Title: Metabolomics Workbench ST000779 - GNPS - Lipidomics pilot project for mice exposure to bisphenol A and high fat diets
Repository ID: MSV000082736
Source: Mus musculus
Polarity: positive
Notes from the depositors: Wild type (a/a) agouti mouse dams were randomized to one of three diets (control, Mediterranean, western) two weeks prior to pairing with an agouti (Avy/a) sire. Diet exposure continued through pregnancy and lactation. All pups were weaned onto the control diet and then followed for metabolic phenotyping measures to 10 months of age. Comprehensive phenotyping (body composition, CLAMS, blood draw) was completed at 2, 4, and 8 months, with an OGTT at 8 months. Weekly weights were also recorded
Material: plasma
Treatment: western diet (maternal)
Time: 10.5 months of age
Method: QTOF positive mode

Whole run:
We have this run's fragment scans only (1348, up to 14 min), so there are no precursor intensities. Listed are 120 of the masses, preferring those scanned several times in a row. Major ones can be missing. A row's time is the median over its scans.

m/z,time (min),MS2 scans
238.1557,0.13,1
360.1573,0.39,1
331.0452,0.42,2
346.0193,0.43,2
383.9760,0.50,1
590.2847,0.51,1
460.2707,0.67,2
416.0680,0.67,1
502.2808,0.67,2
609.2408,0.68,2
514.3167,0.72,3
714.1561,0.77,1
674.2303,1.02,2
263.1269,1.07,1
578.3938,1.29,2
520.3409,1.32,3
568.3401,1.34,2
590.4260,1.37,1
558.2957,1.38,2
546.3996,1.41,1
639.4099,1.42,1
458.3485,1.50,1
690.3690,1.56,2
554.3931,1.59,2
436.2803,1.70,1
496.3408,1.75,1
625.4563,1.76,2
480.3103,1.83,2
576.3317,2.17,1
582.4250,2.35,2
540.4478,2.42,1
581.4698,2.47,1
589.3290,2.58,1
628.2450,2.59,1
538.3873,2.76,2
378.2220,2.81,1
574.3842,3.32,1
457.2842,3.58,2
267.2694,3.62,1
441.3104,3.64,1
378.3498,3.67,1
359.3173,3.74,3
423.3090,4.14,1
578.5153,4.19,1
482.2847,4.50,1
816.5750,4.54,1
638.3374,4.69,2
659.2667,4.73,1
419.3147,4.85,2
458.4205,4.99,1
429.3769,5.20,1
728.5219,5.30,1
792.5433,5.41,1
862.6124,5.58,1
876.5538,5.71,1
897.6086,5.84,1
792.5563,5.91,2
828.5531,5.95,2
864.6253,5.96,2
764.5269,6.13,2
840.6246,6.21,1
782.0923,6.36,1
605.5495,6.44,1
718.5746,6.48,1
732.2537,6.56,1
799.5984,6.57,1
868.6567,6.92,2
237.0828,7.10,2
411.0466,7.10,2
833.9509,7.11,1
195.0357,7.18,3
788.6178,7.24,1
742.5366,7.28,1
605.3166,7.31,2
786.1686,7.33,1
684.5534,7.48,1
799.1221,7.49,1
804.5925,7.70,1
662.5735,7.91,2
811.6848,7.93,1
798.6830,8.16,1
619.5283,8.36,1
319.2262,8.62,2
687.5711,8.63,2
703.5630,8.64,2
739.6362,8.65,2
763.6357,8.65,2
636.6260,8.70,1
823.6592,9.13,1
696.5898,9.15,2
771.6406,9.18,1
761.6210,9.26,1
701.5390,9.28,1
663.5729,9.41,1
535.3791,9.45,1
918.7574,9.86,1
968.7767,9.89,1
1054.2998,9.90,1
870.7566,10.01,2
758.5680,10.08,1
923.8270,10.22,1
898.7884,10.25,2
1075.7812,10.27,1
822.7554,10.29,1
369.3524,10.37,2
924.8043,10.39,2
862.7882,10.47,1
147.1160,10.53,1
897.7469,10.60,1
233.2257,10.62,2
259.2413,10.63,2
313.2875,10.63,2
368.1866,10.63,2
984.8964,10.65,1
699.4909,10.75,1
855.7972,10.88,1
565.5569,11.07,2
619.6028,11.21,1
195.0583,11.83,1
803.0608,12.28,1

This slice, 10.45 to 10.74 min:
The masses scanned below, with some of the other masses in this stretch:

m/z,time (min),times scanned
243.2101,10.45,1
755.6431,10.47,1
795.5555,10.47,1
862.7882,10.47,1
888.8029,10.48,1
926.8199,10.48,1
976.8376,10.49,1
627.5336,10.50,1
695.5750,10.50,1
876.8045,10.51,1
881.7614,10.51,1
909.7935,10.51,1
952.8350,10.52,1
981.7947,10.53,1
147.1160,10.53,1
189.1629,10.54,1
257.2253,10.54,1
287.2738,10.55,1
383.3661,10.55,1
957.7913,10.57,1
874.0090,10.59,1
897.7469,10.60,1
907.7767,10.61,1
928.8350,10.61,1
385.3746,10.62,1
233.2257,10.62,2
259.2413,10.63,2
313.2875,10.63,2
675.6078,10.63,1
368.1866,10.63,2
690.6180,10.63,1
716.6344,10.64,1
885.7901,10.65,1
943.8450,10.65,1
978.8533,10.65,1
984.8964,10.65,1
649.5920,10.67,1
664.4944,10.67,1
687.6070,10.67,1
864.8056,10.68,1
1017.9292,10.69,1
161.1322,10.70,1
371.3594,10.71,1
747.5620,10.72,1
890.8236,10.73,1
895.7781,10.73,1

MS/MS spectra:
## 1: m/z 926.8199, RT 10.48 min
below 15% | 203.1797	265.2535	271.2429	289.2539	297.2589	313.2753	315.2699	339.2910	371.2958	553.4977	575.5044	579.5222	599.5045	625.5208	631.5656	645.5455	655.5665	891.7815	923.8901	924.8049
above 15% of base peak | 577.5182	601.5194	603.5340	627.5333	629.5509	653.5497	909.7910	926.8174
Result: Level 3: TG 56:5 | C59H104O6 | [M+NH4]+.
Annotated peaks:
  926.8174 precursor
  909.7910 C59H105O6+ (NH3 lost)
  891.7815 C59H103O5+ (H2O + NH3 lost)
  653.5497 C43H73O4+
  631.5656 C41H75O4+
  629.5509 C41H73O4+
  625.5208 C41H69O4+
  603.5340 C39H71O4+
  601.5194 C39H69O4+
  599.5045 C39H67O4+
  577.5182 C37H69O4+
  575.5044 C37H67O4+
  339.2910 C21H39O3+
  315.2699 C22H35O+
  313.2753 C19H37O3+
  297.2589 C22H33+
  289.2539 C20H33O+
  265.2535 C18H33O+

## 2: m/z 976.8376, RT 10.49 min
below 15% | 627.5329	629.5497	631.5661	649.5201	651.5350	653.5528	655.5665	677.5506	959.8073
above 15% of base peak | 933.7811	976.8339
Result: Composition C63H110NO6+; not identified further. Confidence 1.00. Class: Glycerolipids.
Annotated peaks:
  976.8339 precursor
  959.8073 C63H107O6+ (NH3 lost)
  933.7811 C60H103NO6+•
  677.5506 C45H73O4+
  655.5665 C43H75O4+
  631.5661 C41H75O4+
  629.5497 C41H73O4+

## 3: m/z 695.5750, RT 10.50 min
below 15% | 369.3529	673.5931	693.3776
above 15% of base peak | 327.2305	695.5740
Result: Tentatively the lipid CE 20:4 (C47H76O2, [M+Na]+). Confidence 0.64.
Annotated peaks:
  695.5740 precursor
  327.2305 C20H32NaO2+

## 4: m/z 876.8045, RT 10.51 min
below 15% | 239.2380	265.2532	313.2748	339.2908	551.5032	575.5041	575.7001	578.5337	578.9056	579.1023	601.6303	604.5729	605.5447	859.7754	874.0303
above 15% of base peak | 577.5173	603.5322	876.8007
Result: [M+NH4]+ of TG 52:2, C55H102O6 (rule-based lipid annotation). Sum composition; the individual chains are not resolved.
Annotated peaks:
  876.8007 precursor
  859.7754 C55H103O6+ (NH3 lost)
  265.2532 C18H33O+

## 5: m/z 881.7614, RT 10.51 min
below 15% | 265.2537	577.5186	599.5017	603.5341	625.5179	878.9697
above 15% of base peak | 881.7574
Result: Elutes with scan 4, and together they fit one molecule, C55H102O6, as [M+NH4]+ there and [M+Na]+ here. The ion is then C55H102NaO6+.
Annotated peaks:
  881.7574 precursor
  625.5179 C39H70NaO4+
  599.5017 C37H68NaO4+
  265.2537 C18H33O+

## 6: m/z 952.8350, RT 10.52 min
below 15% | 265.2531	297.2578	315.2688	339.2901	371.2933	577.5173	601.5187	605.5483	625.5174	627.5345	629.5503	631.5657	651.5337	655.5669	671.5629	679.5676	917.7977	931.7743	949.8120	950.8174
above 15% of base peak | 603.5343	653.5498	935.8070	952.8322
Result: triacylglycerol; TG 58:6; C61H106O6; [M+NH4]+.
Annotated peaks:
  952.8322 precursor
  935.8070 C61H107O6+ (NH3 lost)
  917.7977 C61H105O5+ (H2O + NH3 lost)
  679.5676 C45H75O4+
  655.5669 C43H75O4+
  653.5498 C43H73O4+
  651.5337 C43H71O4+
  631.5657 C41H75O4+
  629.5503 C41H73O4+
  603.5343 C39H71O4+
  601.5187 C39H69O4+
  339.2901 C21H39O3+
  315.2688 C22H35O+

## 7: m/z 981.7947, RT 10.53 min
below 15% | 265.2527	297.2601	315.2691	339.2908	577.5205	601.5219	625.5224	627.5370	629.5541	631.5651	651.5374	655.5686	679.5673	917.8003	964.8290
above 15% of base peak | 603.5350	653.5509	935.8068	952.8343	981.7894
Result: Best ion formula, uncertain: C63H106NaO6+.
Annotated peaks:
  981.7894 precursor
  339.2908 C21H39O3+

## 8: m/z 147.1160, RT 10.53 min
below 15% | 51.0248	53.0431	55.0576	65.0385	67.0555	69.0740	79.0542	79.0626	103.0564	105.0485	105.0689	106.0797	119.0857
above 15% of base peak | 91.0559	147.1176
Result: Precursor loses C2H4 to 119.0857, C3H6 to 105.0689, C5H8 to 79.0542. By mass alone: 119.0857 C9H11+, 79.0542 C6H7+, 65.0385 C5H5+. No confident formula. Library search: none.

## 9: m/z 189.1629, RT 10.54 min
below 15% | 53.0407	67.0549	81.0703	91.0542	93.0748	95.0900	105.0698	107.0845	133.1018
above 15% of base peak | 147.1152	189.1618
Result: Precursor loses C3H6 to 147.1152. By mass alone: 133.1018 C10H13+, 105.0698 C8H9+, 91.0542 C7H7+, 81.0703 C6H9+, 67.0549 C5H7+. Possible markers: 91.0542 (benzyl or tropylium). No confident formula. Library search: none.

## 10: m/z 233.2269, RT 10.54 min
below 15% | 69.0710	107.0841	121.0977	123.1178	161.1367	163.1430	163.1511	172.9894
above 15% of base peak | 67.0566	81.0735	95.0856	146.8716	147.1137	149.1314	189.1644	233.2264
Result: Best ion formula, uncertain: C17H29+.

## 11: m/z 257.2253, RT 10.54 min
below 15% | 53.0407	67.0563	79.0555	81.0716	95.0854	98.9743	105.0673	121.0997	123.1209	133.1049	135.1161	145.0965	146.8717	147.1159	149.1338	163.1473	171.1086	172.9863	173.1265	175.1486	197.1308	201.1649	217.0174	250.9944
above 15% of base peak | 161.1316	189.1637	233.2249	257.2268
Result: Best ion formula, uncertain: C19H29+. May be an in-source fragment.

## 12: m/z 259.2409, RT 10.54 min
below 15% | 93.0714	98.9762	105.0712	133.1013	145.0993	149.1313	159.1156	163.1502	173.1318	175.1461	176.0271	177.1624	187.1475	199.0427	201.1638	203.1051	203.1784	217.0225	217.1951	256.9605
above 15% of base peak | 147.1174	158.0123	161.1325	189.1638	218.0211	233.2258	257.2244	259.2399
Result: By mass alone: 161.1325 C12H17+, 147.1174 C11H15+, 133.1013 C10H13+. No confident formula. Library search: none.

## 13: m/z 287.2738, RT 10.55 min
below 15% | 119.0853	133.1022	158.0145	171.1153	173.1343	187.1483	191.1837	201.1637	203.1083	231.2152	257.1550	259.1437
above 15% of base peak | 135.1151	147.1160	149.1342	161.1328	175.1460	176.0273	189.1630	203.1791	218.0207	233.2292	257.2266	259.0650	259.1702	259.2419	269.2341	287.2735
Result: Best ion formula, uncertain: C21H35+.

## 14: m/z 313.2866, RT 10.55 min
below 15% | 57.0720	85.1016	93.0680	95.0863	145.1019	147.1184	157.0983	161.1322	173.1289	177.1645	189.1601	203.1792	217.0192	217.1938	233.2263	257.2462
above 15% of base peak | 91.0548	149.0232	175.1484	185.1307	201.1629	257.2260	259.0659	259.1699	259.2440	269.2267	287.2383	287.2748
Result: By mass alone: 95.0863 C7H11+, 91.0548 C7H7+, 85.1016 C6H13+. Possible markers: 91.0548 (benzyl or tropylium). No confident formula. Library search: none.

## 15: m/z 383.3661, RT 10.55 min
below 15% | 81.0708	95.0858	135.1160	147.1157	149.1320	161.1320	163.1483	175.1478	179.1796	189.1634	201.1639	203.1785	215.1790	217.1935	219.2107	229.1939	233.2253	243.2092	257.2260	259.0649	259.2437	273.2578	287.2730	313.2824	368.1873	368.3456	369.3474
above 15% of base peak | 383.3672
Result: Best ion formula, uncertain: C28H47+. This scan alone may not settle the call.

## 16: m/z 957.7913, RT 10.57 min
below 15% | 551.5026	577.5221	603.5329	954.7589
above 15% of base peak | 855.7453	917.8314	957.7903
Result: Comes out with scan 6, and together they fit one molecule, C61H106O6, as [M+NH4]+ there and [M+Na]+ here. The ion is then C61H106NaO6+.

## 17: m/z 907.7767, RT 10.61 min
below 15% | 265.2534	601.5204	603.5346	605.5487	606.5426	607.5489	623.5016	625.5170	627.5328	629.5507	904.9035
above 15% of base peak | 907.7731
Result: Likely formula C57H104O6 ([M+Na]+, ion C57H104NaO6+). Confidence 0.97. Class: Glycerolipids.
Annotated peaks:
  907.7731 precursor
  627.5328 C39H72NaO4+
  625.5170 C39H70NaO4+
  623.5016 C39H68NaO4+
  605.5487 C37H74NaO4+
  265.2534 C18H33O+

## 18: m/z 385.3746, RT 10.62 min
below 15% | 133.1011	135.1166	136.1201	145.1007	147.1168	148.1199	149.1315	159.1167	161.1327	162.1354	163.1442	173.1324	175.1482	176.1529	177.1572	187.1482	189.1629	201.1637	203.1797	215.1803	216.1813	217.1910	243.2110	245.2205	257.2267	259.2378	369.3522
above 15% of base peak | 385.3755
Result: By mass alone: 163.1442 C7H19N2O2+, 161.1327 C12H17+, 159.1167 C12H15+, 147.1168 C11H15+, 135.1166 C10H15+, 133.1011 C10H13+. No confident formula. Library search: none.

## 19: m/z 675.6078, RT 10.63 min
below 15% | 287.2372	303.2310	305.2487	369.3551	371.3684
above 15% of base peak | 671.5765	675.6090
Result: Best ion formula, uncertain: C47H79O2+. This scan alone may not settle the call.

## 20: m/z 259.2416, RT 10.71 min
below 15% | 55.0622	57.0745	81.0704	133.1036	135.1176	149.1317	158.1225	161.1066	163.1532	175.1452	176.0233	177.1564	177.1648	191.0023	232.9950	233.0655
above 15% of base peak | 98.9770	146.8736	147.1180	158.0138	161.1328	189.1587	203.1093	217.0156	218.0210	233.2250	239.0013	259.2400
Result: Best ion formula, uncertain: C19H31+. This scan alone may not settle the call.

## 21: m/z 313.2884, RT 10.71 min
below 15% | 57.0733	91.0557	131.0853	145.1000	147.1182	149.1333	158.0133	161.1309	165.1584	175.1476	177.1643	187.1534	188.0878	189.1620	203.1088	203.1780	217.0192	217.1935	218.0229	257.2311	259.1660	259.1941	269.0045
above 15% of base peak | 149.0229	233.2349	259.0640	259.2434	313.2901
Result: By mass alone: 149.1333 C11H17+, 131.0853 C10H11+. No confident formula. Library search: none.

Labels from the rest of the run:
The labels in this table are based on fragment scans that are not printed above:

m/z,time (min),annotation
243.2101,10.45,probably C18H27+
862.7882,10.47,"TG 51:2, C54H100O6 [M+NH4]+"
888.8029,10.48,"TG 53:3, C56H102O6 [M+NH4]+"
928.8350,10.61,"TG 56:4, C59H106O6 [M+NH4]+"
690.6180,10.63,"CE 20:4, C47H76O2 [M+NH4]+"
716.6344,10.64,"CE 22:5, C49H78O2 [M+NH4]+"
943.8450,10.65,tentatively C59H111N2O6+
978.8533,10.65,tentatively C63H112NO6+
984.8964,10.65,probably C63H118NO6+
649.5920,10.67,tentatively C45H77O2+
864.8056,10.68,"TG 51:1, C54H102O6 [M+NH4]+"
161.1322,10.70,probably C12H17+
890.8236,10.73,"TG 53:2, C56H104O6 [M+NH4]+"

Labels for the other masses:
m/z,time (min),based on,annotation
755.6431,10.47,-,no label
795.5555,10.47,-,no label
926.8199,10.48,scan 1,"TG 56:5, C59H104O6 [M+NH4]+"
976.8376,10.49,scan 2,C63H110NO6+
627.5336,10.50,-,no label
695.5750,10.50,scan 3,"tentatively CE 20:4, C47H76O2 [M+Na]+"
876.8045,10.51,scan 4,"TG 52:2, C55H102O6 [M+NH4]+"
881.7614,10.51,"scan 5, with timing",probably [M+Na]+ of the molecule that gives 876.8045 (TG 52:2)
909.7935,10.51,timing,probably [M+H]+ of the molecule that gives 926.8199 (TG 56:5)
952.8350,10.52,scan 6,"TG 58:6, C61H106O6 [M+NH4]+"
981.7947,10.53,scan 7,tentatively C63H106NaO6+
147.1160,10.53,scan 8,no label
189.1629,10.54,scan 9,no label
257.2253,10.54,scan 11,tentatively C19H29+
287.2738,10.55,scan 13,tentatively C21H35+
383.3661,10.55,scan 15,tentatively C28H47+
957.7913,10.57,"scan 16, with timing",probably [M+Na]+ of the molecule that gives 952.8350 (TG 58:6)
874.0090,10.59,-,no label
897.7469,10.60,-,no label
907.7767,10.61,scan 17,probably C57H104O6 [M+Na]+
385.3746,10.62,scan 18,no label
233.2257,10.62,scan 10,tentatively C17H29+
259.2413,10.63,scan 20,tentatively C19H31+
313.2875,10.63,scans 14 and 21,no label
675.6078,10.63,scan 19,tentatively C47H79O2+
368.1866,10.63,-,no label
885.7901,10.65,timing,probably [M+H]+ of the molecule that gives 907.7767 (C57H104O6)
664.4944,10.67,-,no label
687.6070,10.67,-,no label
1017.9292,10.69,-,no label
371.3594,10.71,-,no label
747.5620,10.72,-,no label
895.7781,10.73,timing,probably [M+Na]+ of the molecule that gives 890.8236 (TG 53:2)

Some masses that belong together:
- At 10.48 min, 2 masses probably come from one molecule, TG 56:5 (C59H104O6): 926.8199 [M+NH4]+ and 909.7935 [M+H]+.
- At 10.51 min, 2 masses probably come from one molecule, TG 52:2 (C55H102O6): 876.8045 [M+NH4]+ and 881.7614 [M+Na]+.
- At 10.52 min, 2 masses probably come from one molecule, TG 58:6 (C61H106O6): 952.8350 [M+NH4]+ and 957.7913 [M+Na]+.
- At 10.61 min, 2 masses probably come from one molecule, C57H104O6: 907.7767 [M+Na]+ and 885.7901 [M+H]+.
- At 10.73 min, 2 masses probably come from one molecule, TG 53:2 (C56H104O6): 890.8236 [M+NH4]+ and 895.7781 [M+Na]+.